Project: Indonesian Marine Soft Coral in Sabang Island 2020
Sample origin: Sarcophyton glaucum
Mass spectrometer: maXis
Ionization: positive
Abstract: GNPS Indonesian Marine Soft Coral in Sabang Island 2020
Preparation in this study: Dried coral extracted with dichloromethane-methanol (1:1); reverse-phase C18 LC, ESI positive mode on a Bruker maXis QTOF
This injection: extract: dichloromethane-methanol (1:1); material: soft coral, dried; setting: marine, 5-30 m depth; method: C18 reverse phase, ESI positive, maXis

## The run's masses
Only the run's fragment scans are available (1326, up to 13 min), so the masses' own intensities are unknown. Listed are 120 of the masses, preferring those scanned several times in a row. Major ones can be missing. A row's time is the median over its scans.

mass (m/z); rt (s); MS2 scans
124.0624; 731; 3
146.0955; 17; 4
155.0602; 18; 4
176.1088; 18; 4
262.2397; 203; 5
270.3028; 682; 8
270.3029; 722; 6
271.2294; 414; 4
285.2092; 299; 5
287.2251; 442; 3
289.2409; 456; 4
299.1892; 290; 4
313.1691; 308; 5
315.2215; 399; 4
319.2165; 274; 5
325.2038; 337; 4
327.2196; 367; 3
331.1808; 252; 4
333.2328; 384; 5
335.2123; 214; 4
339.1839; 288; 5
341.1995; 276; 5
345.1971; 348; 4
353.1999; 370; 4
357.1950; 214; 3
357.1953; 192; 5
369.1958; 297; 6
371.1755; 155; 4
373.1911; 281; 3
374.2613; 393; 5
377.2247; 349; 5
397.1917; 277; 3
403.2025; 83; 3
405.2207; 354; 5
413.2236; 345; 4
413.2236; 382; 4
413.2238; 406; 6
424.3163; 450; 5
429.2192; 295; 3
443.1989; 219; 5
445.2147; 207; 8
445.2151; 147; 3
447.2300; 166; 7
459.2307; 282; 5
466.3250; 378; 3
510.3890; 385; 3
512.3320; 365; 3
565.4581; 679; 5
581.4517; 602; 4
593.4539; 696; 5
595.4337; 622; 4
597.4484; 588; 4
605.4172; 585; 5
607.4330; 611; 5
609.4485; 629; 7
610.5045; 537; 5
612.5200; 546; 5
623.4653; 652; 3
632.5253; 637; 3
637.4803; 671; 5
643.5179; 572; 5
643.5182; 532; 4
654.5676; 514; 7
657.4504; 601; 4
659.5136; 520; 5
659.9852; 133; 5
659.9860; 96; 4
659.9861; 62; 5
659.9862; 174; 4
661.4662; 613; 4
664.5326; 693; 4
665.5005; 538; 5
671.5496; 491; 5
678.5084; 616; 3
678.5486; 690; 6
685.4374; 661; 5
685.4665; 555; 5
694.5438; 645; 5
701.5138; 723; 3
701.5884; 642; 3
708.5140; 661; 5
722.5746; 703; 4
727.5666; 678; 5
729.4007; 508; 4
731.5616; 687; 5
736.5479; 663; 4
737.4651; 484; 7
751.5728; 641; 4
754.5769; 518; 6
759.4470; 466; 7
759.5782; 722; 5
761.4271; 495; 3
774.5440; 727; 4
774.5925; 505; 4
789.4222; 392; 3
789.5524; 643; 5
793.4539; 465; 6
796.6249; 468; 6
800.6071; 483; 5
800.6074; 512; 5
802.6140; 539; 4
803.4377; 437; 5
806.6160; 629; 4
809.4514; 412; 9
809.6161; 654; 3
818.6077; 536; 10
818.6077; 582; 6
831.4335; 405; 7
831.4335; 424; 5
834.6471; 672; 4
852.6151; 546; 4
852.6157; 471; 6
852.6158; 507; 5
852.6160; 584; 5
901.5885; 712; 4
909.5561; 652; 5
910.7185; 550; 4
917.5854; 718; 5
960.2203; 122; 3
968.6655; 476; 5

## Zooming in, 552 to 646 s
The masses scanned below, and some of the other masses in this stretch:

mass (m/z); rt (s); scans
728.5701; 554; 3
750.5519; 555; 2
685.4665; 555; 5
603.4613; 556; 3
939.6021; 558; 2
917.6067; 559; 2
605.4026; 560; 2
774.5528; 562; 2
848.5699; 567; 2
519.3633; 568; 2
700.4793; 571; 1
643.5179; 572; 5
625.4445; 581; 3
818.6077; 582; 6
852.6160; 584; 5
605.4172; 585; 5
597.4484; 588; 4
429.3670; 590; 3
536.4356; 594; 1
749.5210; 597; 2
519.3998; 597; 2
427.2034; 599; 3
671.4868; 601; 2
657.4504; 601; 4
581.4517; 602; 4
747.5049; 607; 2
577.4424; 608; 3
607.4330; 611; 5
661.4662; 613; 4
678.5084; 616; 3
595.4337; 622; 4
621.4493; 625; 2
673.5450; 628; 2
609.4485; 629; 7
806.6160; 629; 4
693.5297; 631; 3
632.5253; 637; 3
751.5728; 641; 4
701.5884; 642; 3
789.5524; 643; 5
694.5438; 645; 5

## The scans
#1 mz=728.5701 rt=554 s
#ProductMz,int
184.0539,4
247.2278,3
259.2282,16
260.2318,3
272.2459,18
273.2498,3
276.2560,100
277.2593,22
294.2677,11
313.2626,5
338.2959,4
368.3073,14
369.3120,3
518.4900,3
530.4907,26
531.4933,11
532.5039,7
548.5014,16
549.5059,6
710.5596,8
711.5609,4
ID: Tentative composition C41H78NO9+. This scan alone may not settle the call.

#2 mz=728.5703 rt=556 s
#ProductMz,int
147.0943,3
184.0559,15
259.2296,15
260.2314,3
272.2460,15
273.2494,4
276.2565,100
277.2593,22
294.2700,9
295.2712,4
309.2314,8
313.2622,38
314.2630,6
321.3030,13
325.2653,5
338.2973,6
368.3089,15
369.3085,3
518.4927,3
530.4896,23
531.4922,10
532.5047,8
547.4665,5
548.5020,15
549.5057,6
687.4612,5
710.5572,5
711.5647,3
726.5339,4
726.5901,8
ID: Tentative composition C41H78NO9+.

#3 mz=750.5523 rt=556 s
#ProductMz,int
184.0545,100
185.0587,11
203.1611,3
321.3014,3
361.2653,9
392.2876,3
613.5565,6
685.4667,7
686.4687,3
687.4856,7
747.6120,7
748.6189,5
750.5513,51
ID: Tentative composition C41H77NNaO9+. Another ion of the same compound would help confirm this.

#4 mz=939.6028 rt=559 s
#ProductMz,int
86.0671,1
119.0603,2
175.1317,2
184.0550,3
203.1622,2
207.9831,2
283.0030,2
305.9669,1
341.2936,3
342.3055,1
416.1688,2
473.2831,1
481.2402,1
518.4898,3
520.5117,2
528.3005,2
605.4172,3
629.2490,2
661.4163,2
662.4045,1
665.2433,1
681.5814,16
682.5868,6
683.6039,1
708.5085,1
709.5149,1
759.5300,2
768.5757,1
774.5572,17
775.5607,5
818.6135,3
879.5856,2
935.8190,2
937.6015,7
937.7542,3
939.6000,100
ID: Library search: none. No formula scored well. Small ions: 119.0603 C7H7N2+.

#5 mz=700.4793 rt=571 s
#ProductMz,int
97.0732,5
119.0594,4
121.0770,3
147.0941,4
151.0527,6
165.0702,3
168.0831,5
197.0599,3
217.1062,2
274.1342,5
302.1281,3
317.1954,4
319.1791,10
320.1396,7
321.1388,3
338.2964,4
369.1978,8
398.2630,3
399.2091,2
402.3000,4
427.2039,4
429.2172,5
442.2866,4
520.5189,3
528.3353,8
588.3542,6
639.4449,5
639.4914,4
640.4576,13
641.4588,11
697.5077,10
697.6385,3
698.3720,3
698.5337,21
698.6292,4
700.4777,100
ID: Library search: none. No formula scored well. Neutral losses: C2H4O2 to 640.4576. Small ions: 165.0702 C13H9+.

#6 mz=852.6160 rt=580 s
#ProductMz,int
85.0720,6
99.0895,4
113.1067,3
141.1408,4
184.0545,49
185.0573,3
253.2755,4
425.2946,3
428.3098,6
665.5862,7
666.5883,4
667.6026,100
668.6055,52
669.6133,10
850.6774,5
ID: Tentative composition C48H87NO9P+.

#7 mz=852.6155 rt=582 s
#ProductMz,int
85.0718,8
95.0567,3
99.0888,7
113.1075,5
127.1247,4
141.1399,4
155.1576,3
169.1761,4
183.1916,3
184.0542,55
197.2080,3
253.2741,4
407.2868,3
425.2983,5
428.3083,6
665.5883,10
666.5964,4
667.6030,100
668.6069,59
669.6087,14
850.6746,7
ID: Tentative composition C48H87NO9P+.

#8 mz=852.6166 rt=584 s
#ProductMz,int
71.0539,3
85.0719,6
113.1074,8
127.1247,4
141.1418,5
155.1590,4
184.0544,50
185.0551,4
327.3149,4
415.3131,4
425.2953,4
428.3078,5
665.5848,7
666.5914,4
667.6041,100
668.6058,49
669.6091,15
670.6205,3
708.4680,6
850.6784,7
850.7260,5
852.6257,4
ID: Tentative composition C48H87NO9P+.

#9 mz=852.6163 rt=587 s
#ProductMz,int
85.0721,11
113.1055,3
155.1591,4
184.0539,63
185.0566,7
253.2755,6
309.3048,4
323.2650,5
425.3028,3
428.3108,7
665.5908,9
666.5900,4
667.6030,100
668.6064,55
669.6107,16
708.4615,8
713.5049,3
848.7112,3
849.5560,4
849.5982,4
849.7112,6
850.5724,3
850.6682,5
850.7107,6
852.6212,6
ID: Tentative composition C48H87NO9P+.

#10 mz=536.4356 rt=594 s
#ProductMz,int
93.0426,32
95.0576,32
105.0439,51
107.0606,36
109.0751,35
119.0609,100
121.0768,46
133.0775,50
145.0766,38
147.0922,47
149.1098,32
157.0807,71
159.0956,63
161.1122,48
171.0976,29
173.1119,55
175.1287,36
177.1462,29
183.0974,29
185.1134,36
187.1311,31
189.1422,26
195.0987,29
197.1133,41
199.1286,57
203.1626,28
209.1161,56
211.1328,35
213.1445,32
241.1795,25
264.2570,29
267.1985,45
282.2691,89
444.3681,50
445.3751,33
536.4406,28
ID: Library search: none. No formula scored well. Small ions: 147.0922 C9H11N2+, 145.0766 C9H9N2+, 119.0609 C7H7N2+, 107.0606 C6H7N2+.

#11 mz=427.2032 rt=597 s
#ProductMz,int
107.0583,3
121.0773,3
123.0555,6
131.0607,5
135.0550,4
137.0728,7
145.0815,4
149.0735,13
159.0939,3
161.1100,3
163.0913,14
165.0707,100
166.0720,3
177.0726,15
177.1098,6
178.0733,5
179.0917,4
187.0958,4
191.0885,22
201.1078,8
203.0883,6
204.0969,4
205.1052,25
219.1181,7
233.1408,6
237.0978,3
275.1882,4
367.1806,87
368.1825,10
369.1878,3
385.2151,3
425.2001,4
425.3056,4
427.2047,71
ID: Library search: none. No formula scored well. Neutral losses: C2H4O2 to 367.1806. Small ions: 123.0555 C6H7N2O+.

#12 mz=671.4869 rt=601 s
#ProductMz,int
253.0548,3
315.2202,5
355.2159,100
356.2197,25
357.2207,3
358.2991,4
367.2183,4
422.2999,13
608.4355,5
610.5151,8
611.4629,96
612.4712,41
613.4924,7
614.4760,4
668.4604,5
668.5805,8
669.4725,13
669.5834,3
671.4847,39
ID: Tentative composition C39H68NaO7+. Estimated probability 0.53.
Fragment ions:
m/z 611.4629 C37H64NaO5+ loss of C2H4O2
m/z 612.4712 C37H65NaO5+•
m/z 671.4847 C39H68NaO7+ (precursor)

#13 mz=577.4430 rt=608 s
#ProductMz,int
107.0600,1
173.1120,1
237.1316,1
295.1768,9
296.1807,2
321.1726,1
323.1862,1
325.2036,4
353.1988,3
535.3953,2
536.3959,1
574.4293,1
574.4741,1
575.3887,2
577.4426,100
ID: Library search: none. No formula scored well. Neutral losses: C3H6 to 535.3953. Small ions: 107.0600 C6H7N2+.

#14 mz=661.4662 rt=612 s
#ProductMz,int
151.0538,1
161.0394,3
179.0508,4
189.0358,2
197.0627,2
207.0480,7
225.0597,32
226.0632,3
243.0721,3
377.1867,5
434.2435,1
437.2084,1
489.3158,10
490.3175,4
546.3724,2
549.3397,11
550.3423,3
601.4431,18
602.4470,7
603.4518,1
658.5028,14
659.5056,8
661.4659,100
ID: Tentative composition C37H66NaO8+. Estimated probability 0.59.
Fragment ions:
m/z 151.0538 C12H7+
m/z 207.0480 C5H12NaO7+
m/z 225.0597 C7H13O8+
m/z 549.3397 C29H50NaO8+
m/z 601.4431 C35H62NaO6+ loss of C2H4O2
m/z 661.4659 C37H66NaO8+ (precursor)

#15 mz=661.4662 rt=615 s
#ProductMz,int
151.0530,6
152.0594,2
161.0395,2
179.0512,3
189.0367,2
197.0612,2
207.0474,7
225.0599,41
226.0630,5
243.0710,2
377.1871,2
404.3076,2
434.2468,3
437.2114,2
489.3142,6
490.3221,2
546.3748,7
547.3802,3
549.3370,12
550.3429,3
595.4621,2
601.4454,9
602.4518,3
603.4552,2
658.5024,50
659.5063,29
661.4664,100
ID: Tentative composition C37H66NaO8+.

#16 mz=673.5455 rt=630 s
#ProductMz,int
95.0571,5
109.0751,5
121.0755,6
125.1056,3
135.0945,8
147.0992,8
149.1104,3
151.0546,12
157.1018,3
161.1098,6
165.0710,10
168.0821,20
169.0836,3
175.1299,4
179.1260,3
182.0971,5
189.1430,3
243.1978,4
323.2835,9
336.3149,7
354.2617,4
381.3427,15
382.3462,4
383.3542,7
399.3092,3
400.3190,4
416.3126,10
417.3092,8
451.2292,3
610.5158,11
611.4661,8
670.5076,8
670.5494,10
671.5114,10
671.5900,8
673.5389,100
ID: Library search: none. No formula scored well. Small ions: 151.0546 C12H7+, 121.0755 C7H9N2+.

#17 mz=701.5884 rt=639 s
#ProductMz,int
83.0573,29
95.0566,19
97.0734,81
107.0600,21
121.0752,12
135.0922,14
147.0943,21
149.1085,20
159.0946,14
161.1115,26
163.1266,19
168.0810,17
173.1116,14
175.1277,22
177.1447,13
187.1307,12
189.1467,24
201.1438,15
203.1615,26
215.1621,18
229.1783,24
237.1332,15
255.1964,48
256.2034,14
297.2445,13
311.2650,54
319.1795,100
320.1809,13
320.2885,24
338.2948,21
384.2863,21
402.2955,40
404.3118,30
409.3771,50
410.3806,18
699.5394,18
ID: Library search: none. No formula scored well. Small ions: 135.0922 C8H11N2+, 107.0600 C6H7N2+.

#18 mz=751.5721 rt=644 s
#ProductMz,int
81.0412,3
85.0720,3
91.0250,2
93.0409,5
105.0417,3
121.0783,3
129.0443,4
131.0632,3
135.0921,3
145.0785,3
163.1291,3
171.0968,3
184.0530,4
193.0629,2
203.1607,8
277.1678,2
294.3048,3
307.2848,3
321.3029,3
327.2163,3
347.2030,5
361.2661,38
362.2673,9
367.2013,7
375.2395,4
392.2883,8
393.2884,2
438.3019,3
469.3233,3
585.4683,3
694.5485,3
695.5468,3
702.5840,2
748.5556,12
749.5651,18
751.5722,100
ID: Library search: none. No formula scored well. Small ions: 135.0921 C8H11N2+, 129.0443 C8H5N2+.

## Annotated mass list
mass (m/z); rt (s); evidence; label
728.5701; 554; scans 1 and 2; tentatively C41H78NO9+
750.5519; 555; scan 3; tentatively C41H77NNaO9+
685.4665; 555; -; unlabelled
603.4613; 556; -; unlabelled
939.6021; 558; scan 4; unlabelled
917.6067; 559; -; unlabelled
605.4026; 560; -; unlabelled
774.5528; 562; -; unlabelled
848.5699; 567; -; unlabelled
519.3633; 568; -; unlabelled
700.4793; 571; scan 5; unlabelled
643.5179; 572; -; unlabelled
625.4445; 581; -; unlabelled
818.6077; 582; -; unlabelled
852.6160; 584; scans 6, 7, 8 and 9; tentatively C48H87NO9P+
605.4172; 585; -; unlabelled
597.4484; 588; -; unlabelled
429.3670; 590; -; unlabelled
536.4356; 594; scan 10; unlabelled
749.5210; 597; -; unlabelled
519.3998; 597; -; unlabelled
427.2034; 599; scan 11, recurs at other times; unlabelled (perhaps background, or a peak's tail)
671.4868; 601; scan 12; tentatively C39H68NaO7+
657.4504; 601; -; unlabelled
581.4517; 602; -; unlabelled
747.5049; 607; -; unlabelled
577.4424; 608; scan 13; unlabelled
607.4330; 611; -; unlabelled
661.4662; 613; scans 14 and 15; tentatively C37H66NaO8+
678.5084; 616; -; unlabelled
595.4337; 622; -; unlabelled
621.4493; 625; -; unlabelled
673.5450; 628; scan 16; unlabelled
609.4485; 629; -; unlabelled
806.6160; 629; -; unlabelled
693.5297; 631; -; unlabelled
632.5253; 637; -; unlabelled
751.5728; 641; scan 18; unlabelled
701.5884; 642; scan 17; unlabelled
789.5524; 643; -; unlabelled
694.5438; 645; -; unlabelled